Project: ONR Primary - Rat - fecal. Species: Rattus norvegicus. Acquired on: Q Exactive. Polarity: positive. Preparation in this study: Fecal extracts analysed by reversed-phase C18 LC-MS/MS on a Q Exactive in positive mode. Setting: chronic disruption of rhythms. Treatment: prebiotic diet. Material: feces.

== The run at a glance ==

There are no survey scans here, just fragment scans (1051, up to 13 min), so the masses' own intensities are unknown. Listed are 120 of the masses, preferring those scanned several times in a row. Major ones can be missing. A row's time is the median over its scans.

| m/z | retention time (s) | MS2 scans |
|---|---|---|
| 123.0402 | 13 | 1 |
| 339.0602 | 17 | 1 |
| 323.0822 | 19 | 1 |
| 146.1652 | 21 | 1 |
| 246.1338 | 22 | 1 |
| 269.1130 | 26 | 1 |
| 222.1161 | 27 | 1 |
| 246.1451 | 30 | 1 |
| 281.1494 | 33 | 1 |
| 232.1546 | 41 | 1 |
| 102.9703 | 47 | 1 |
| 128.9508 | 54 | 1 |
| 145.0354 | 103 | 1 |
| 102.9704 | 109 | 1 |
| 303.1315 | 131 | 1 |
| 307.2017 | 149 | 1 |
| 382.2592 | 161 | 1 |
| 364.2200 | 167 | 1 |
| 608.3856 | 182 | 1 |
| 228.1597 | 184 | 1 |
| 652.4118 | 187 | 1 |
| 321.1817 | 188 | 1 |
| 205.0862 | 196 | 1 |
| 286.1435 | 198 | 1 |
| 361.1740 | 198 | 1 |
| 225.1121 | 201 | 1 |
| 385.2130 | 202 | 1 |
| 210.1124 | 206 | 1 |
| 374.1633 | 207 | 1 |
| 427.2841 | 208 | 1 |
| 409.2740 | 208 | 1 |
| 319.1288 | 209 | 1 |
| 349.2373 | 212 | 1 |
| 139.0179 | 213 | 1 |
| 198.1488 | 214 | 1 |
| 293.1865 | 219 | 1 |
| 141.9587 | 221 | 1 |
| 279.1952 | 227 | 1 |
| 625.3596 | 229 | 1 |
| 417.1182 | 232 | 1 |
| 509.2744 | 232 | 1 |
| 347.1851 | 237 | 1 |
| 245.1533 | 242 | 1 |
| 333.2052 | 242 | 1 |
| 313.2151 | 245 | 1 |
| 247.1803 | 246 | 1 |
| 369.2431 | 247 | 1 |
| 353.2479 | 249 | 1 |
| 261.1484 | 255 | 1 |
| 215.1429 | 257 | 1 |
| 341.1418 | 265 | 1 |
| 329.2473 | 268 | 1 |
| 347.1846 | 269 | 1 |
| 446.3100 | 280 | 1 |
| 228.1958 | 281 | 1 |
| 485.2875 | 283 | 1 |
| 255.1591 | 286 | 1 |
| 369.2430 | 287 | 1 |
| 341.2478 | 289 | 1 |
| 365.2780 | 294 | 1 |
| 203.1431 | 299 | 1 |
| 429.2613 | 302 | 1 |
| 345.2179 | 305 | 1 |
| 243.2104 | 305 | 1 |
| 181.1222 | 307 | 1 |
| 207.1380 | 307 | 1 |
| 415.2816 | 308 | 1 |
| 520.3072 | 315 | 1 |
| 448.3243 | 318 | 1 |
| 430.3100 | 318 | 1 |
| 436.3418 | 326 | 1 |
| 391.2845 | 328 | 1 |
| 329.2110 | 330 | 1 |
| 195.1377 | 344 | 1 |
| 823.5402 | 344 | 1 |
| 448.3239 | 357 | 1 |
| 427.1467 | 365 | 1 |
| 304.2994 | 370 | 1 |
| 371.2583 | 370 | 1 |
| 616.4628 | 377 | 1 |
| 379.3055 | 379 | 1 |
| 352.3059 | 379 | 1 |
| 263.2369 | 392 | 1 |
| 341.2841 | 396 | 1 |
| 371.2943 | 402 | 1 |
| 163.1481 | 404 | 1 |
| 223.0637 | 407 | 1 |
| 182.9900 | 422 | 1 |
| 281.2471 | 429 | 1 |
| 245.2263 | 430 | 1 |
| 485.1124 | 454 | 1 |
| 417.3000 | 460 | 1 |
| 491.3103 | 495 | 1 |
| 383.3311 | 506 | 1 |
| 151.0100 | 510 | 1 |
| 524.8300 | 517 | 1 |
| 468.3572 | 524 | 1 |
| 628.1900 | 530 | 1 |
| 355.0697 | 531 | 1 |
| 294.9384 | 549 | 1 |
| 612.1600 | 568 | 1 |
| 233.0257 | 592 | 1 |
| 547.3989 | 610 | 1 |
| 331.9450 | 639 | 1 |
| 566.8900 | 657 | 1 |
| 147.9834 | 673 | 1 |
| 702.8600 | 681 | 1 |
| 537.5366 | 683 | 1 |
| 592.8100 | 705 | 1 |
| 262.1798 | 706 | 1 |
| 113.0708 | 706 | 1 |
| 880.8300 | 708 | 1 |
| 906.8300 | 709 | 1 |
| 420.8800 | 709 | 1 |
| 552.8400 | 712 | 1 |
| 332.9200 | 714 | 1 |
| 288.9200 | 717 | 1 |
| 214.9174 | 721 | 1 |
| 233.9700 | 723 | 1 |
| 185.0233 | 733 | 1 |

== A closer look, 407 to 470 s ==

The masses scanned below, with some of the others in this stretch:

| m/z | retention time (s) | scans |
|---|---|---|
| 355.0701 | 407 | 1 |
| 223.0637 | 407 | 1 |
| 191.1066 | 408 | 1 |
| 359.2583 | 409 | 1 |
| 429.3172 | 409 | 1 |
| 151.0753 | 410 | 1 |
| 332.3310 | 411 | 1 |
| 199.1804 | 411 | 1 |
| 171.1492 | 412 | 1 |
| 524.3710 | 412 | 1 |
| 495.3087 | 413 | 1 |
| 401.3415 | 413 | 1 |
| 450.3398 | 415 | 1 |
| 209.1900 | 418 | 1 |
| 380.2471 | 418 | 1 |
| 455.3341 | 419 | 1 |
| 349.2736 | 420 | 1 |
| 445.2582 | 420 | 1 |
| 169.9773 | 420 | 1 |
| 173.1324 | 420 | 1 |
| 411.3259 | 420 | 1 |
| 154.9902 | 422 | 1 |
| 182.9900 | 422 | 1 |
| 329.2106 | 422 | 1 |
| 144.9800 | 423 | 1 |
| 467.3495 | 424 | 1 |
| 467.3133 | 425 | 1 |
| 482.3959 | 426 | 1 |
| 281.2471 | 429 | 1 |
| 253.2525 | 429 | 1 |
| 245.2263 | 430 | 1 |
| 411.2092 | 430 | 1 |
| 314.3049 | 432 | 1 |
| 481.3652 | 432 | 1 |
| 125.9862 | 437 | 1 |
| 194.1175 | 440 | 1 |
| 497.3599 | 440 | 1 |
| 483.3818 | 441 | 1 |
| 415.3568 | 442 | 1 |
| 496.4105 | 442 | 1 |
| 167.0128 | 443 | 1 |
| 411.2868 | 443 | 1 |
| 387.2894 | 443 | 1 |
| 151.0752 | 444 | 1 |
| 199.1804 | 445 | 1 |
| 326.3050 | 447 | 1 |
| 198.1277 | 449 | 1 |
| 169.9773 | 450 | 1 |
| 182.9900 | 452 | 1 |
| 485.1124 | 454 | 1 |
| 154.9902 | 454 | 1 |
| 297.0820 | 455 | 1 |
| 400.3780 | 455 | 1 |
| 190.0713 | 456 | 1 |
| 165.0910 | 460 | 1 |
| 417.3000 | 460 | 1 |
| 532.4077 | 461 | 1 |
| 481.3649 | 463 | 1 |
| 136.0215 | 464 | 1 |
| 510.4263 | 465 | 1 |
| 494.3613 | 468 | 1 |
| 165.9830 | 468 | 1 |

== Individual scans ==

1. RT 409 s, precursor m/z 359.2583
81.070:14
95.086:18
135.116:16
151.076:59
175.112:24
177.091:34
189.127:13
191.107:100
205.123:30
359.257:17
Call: Ion formula C23H35O3+; adduct and structure open.
Assigned peaks: 81.070 C6H9+; 95.086 C7H11+; 135.116 C10H15+; 151.076 C9H11O2+; 175.112 C12H15O+ (loss of C11H20O2); 177.091 C11H13O2+ (loss of C12H22O); 189.127 C13H17O+ (loss of C10H18O2); 191.107 C12H15O2+ (loss of C11H20O); 205.123 C13H17O2+ (loss of C10H18O); 359.257 C23H35O3+ (precursor)

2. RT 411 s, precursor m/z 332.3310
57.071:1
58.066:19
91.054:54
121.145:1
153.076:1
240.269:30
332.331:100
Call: Ion formula C23H42N+; adduct and structure open. Likely class: Benzene and substituted derivatives.
Assigned peaks: 58.066 C3H8N+; 91.054 C7H7+; 240.269 C16H34N+ (loss of C7H8); 332.331 C23H42N+ (precursor)

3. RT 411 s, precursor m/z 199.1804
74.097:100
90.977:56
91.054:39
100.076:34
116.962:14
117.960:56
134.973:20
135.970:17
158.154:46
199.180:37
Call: Tentative composition C11H23N2O+.
Assigned peaks: 74.097 C4H12N+ (loss of C7H11NO); 91.054 C7H7+; 100.076 C5H10NO+ (loss of C6H13N); 158.154 C9H20NO+ (loss of C2H3N); 199.180 C11H23N2O+ (precursor)

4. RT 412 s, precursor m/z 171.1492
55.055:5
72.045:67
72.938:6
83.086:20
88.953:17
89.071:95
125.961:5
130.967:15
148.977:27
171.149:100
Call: [M+H]+ of C9H18N2O; best candidate, uncertain: 3-Cyclohexyl-1,1-dimethylurea, CN(C)C(=O)NC1CCCCC1.
Assigned peaks: 55.055 C4H7+ (loss of C5H12N2O); 72.045 C3H6NO+ (loss of C6H13N); 83.086 C6H11+ (loss of C3H8N2O); 89.071 C3H9N2O+ (loss of C6H10); 171.149 C9H19N2O+ (precursor)
Ranked candidates for C9H18N2O [M+H]+: 3-Cyclohexyl-1,1-dimethylurea, CN(C)C(=O)NC1CCCCC1 57%; something else 43%

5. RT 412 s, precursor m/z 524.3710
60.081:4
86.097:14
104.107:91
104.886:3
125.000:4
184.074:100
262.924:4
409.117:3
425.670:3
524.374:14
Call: Lipid: LPC 18:0 (C26H54NO7P, [M+H]+). Branching and the place of the chain on the backbone are not determined.
Assigned peaks: 60.081 C3H10N+; 86.097 C5H12N+; 104.107 C5H14NO+; 125.000 C2H6O4P+; 184.074 C5H15NO4P+; 524.374 C26H55NO7P+ (precursor)

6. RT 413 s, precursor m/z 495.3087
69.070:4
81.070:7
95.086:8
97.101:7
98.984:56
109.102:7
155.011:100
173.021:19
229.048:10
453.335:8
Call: Ion C24H48O8P+, likely [M+H]+ of C24H47O8P; structure open. Likely class: Glycerophospholipids.
Assigned peaks: 69.070 C5H9+; 81.070 C6H9+; 95.086 C7H11+; 97.101 C7H13+; 98.984 H4O4P+; 109.102 C8H13+; 155.011 C3H8O5P+; 173.021 C3H10O6P+; 229.048 C6H14O7P+

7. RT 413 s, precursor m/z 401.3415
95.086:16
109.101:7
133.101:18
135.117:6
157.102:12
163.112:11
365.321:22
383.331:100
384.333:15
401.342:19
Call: Ion formula C27H45O2+; adduct and structure open. Likely class: Steroids and steroid derivatives.
Assigned peaks: 95.086 C7H11+; 109.101 C8H13+; 133.101 C10H13+; 135.117 C10H15+; 157.102 C12H13+; 163.112 C11H15O+; 365.321 C27H41+ (loss of 2 H2O); 383.331 C27H43O+ (loss of H2O); 401.342 C27H45O2+ (precursor)

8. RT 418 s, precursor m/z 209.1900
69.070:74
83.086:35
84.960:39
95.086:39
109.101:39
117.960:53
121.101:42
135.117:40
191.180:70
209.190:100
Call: Ion C14H25O+, likely [M+H-H2O]+ of C14H26O2; structure open. Likely class: Fatty Acyls.
Assigned peaks: 69.070 C5H9+ (loss of C9H16O); 83.086 C6H11+ (loss of C8H14O); 95.086 C7H11+ (loss of C7H14O); 109.101 C8H13+ (loss of C6H12O); 121.101 C9H13+ (loss of C5H12O); 135.117 C10H15+ (loss of C4H10O); 191.180 C14H23+ (loss of H2O); 209.190 C14H25O+ (precursor)

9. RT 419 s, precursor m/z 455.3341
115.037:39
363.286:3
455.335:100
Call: Ion C24H48NaO6+, likely [M+Na]+ of C24H48O6; structure open.
Assigned peaks: 115.037 C3H8NaO3+; 455.335 C24H48NaO6+ (precursor)

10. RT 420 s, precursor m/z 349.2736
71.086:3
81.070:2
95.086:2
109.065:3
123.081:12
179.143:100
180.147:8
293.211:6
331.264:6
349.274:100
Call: Ion formula C22H37O3+; adduct and structure open.
Assigned peaks: 123.081 C8H11O+; 179.143 C12H19O+ (loss of C10H18O2); 293.211 C18H29O3+ (loss of C4H8); 331.264 C22H35O2+ (loss of H2O); 349.274 C22H37O3+ (precursor)

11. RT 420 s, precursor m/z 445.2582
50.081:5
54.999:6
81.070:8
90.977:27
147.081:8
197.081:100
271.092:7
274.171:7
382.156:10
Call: Tentative composition C26H37O6+.
Assigned peaks: 81.070 C6H9+; 147.081 C10H11O+; 197.081 C10H13O4+
Ranked candidates for C26H36O6 [M+H]+: CCCc1c(OCCCCCCCCCCc2cccc(O)c2O)ccc(C(=O)O)c1O 9%; Prednival, CCCCC(=O)OC1(C(=O)CO)CCC2C3CCC4=CC(=O)C=CC4(C)C3C(O)CC21C 4%; CCCCC(CCCCCOc1ccc(C(=O)O)c(O)c1CCC)c1cccc(O)c1O 4%; CCCc1c(OCCCCCC(CC)c2cccc(OC)c2OC)ccc(C(=O)O)c1O 4%; CCCc1c(OCCCCCCc2ccc(C(C)(C)C)c(O)c2O)ccc(C(=O)O)c1O 3%; something else 76%

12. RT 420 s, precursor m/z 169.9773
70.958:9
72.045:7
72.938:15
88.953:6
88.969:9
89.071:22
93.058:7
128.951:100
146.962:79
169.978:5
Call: Reads as inorganic or metal-containing ion.

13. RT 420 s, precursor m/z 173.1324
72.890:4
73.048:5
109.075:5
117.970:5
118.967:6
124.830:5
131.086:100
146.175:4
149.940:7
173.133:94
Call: Ion formula C13H17+; adduct and structure open.
Assigned peaks: 131.086 C10H11+ (loss of C3H6); 173.133 C13H17+ (precursor)

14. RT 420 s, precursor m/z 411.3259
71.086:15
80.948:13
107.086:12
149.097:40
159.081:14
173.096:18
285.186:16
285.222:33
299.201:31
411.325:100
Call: Ion formula C28H43O2+; adduct and structure open.
Assigned peaks: 71.086 C5H11+; 107.086 C8H11+; 149.097 C10H13O+; 159.081 C11H11O+; 173.096 C12H13O+; 285.186 C19H25O2+ (loss of C9H18); 285.222 C20H29O+ (loss of C8H14O); 299.201 C20H27O2+ (loss of C8H16); 411.325 C28H43O2+ (precursor)

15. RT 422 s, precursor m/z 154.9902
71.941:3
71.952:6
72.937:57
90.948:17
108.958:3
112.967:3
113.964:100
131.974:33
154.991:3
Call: Reads as inorganic or metal-containing ion.

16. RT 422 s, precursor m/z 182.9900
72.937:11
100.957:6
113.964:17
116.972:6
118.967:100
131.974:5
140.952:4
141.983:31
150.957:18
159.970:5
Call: Reads as inorganic or metal-containing ion.

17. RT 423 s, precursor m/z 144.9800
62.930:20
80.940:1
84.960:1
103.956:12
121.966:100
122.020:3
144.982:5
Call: Reads as inorganic or metal-containing ion. A better scan would help confirm this.

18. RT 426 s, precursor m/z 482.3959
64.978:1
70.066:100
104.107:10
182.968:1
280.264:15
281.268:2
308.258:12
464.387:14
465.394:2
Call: Mass differences fit H2O to 464.387. Candidate ion formulas, none certain: C27H52N3O4+, score 0.84. If right, neutral C27H51N3O4, [M+H]+. If C27H52N3O4+: assigned ions: 464.387 C27H50N3O3+, 308.258 C19H34NO2+, 280.264 C18H34NO+, 104.107 C5H14NO+, 70.066 C4H8N+. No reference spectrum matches.

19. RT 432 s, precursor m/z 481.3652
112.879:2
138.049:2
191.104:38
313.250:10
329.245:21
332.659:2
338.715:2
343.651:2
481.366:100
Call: Ion C30H50NaO3+, likely [M+Na]+ of C30H50O3; structure open.
Assigned peaks: 191.104 C10H16NaO2+; 313.250 C20H34NaO+ (loss of C10H16O2); 329.245 C20H34NaO2+ (loss of C10H16O); 481.366 C30H50NaO3+ (precursor)

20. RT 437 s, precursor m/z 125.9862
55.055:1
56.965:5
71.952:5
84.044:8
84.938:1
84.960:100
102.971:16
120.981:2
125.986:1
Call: Probably not a sample metabolite as such: calcium adduct ion, CaC3H4NO2+.

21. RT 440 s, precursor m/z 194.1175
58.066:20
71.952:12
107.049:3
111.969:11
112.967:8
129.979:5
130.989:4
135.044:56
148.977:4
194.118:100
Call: Ion C11H16NO2+, likely [M]+ of C11H16NO2; structure open.
Assigned peaks: 58.066 C3H8N+ (loss of C8H8O2); 107.049 C7H7O+ (loss of C4H9NO); 135.044 C8H7O2+ (loss of C3H9N); 194.118 C11H16NO2+ (precursor)
Ranked candidates for C11H16NO2 [M]+: (4-carboxyphenyl)methyl-trimethylazanium, C[N+](C)(C)Cc1ccc(C(=O)O)cc1 53%; something else 47%

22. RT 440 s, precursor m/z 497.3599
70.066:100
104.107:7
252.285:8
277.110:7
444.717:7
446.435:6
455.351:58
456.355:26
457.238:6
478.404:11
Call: Mass differences fit C2H2O to 455.351. Fragments with one fitting formula: 104.107 C5H14NO+, 70.066 C4H8N+. Often a marker: 70.066 (proline immonium); isomers are possible. No formula scored well. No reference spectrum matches.

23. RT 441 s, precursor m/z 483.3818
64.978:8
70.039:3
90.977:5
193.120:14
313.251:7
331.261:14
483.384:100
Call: Tentative composition C30H52NaO3+. A better scan would help confirm this.
Assigned peaks: 193.120 C10H18NaO2+; 313.251 C20H34NaO+ (loss of C10H18O2); 331.261 C20H36NaO2+ (loss of C10H16O); 483.384 C30H52NaO3+ (precursor)

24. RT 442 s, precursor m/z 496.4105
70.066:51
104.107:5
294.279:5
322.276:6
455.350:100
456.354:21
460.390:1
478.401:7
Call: Tentative composition C28H54N3O4+. A better scan would help confirm this. Some main peaks are unassigned, so the spectrum may be mixed.

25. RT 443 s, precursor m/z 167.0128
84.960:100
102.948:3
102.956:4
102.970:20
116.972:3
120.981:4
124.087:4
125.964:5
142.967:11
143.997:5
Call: Reads as inorganic or metal-containing ion.

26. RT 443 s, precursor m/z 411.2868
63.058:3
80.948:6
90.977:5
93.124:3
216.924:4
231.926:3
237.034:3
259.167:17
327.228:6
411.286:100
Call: Tentative composition C25H40NaO3+. A better scan would help confirm this.

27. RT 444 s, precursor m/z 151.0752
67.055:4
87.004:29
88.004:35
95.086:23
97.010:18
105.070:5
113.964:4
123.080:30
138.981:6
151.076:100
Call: Ion formula C9H11O2+; adduct and structure open. A better scan would help confirm this.

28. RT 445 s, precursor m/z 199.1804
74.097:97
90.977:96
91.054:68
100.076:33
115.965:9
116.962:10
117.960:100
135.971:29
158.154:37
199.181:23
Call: Tentative composition C11H23N2O+.

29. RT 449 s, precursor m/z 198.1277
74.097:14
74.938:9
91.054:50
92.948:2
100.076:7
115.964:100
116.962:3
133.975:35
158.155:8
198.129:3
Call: Ion formula C14H16N+; adduct and structure open. Some main peaks are unassigned, so the spectrum may be mixed.

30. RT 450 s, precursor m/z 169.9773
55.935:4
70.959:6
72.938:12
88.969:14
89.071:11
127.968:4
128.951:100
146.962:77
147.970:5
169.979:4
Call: Reads as inorganic or metal-containing ion.

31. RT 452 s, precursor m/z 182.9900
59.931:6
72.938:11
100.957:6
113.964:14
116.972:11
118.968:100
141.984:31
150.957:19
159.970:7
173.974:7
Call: Reads as inorganic or metal-containing ion.

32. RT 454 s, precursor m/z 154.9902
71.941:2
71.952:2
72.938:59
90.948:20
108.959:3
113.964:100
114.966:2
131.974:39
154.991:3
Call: Reads as inorganic or metal-containing ion.

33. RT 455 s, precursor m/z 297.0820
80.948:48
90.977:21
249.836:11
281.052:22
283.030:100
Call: Reads as metal adduct ion. A better scan would help confirm this.

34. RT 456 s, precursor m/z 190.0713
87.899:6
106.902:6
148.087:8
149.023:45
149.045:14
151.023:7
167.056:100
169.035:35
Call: Reads as siloxane background ion.

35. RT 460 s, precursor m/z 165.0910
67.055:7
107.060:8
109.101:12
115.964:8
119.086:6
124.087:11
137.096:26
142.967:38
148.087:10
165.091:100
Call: Ion formula C10H13O2+; adduct and structure open. Possibly formed in the source.

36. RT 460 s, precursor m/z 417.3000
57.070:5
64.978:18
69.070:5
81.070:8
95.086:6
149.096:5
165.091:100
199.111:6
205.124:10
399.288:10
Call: Ion C26H41O4+, likely [M+H]+ of C26H40O4; structure open. Likely class: Prenol lipids.
Assigned peaks: 57.070 C4H9+; 69.070 C5H9+; 81.070 C6H9+; 95.086 C7H11+; 149.096 C10H13O+; 165.091 C10H13O2+; 199.111 C14H15O+
Ranked candidates for C26H40O4 [M+H]+: Cc1c(C)c2c(c(C)c1OCC(=O)O)CCC(C)(C=CCC(C)CCCC(C)C)O2 7%; CC(=CCCCCC(C)C(=O)O)CCCC1(C)CCc2c(C)c(O)c(C)c(C)c2O1 5%; CCCCCCCC=CC1(C)CCc2c(C)c(OCCCC(=O)O)c(C)c(C)c2O1 4%; CC(=CCCC(C)CCCC1(C)CCc2c(C)c(O)c(C)c(C)c2O1)CCC(=O)O (in silico) 3%; something else 81%

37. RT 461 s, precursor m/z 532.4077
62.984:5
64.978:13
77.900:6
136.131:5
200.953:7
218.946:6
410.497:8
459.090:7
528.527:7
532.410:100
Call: Tentative composition C29H55N3NaO4+. Another ion of the same compound would help confirm this.

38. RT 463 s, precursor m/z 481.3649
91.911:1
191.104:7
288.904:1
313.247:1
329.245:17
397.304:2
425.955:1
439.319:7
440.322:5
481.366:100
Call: Tentative composition C30H50NaO3+.
Assigned peaks: 191.104 C10H16NaO2+; 329.245 C20H34NaO2+ (loss of C10H16O); 439.319 C27H44NaO3+ (loss of C3H6); 481.366 C30H50NaO3+ (precursor)

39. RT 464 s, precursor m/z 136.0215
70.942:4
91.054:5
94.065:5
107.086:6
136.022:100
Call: Tentative composition C7H6NS+.

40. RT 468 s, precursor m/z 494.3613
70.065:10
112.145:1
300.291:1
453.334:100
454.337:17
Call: Tentative composition C25H53NO6P+. A better scan would help confirm this.
Assigned peaks: 70.065 C4H8N+; 453.334 C23H50O6P+ (loss of C2H3N)

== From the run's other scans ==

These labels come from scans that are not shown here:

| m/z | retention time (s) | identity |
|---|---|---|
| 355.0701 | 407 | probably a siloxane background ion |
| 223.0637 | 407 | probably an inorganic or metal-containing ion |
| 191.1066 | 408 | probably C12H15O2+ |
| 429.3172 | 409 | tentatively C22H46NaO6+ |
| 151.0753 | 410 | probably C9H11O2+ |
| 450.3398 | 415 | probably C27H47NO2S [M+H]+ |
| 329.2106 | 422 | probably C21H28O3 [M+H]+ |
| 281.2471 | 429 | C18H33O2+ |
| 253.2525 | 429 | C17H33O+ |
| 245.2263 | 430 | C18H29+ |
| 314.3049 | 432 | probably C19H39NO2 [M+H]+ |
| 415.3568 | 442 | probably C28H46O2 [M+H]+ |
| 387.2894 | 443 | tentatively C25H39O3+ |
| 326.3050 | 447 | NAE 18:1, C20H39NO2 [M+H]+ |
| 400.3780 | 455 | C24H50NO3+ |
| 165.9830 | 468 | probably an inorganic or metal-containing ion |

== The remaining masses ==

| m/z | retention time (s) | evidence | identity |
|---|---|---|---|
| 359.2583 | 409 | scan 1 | C23H35O3+ |
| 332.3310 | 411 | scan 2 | C23H42N+ |
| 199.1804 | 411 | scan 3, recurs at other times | tentatively C11H23N2O+ (perhaps background, or a peak's tail) |
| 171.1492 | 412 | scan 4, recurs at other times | tentatively 3-Cyclohexyl-1,1-dimethylurea, C9H18N2O [M+H]+ (perhaps background, or a peak's tail) |
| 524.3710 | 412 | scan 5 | LPC 18:0, C26H54NO7P [M+H]+ |
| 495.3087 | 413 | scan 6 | probably C24H47O8P [M+H]+ |
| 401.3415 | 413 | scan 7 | C27H45O2+ |
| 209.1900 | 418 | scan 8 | probably C14H26O2 [M+H-H2O]+ |
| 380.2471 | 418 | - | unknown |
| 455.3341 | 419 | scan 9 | probably C24H48O6 [M+Na]+ |
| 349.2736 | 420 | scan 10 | C22H37O3+ |
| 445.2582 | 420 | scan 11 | tentatively C26H37O6+ |
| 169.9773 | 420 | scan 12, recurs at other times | probably an inorganic or metal-containing ion (perhaps background, or a peak's tail) |
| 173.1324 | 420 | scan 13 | C13H17+ |
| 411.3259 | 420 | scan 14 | C28H43O2+ |
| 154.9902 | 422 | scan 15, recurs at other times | probably an inorganic or metal-containing ion (perhaps background, or a peak's tail) |
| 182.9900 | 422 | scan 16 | probably an inorganic or metal-containing ion |
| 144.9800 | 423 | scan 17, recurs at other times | probably an inorganic or metal-containing ion (perhaps background, or a peak's tail) |
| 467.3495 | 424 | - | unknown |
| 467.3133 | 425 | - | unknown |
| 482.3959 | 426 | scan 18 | unknown |
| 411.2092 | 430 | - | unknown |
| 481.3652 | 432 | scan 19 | probably C30H50O3 [M+Na]+ |
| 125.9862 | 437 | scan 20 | probably a calcium adduct ion |
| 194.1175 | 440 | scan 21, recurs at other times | probably C11H16NO2 [M]+ (perhaps background, or a peak's tail) |
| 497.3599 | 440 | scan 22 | unknown |
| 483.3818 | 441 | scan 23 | tentatively C30H52NaO3+ |
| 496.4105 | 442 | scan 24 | tentatively C28H54N3O4+ (the spectrum may be mixed) |
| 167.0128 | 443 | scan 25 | probably an inorganic or metal-containing ion |
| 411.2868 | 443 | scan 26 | tentatively C25H40NaO3+ |
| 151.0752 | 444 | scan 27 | probably C9H11O2+ |
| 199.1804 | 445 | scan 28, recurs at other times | tentatively C11H23N2O+ (perhaps background, or a peak's tail) |
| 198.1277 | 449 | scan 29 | probably C14H16N+ (the spectrum may be mixed) |
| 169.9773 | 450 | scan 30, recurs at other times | probably an inorganic or metal-containing ion (perhaps background, or a peak's tail) |
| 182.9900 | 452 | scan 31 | probably an inorganic or metal-containing ion |
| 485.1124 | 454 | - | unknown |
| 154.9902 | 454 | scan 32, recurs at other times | probably an inorganic or metal-containing ion (perhaps background, or a peak's tail) |
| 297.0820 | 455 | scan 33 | probably a metal adduct ion |
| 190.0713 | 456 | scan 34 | probably a siloxane background ion |
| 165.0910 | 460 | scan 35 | probably C10H13O2+ |
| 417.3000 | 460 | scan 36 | probably C26H40O4 [M+H]+ |
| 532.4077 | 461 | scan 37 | tentatively C29H55N3NaO4+ |
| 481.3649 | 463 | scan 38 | tentatively C30H50NaO3+ |
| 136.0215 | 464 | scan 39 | tentatively C7H6NS+ |
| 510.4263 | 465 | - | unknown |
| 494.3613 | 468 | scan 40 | tentatively C25H53NO6P+ |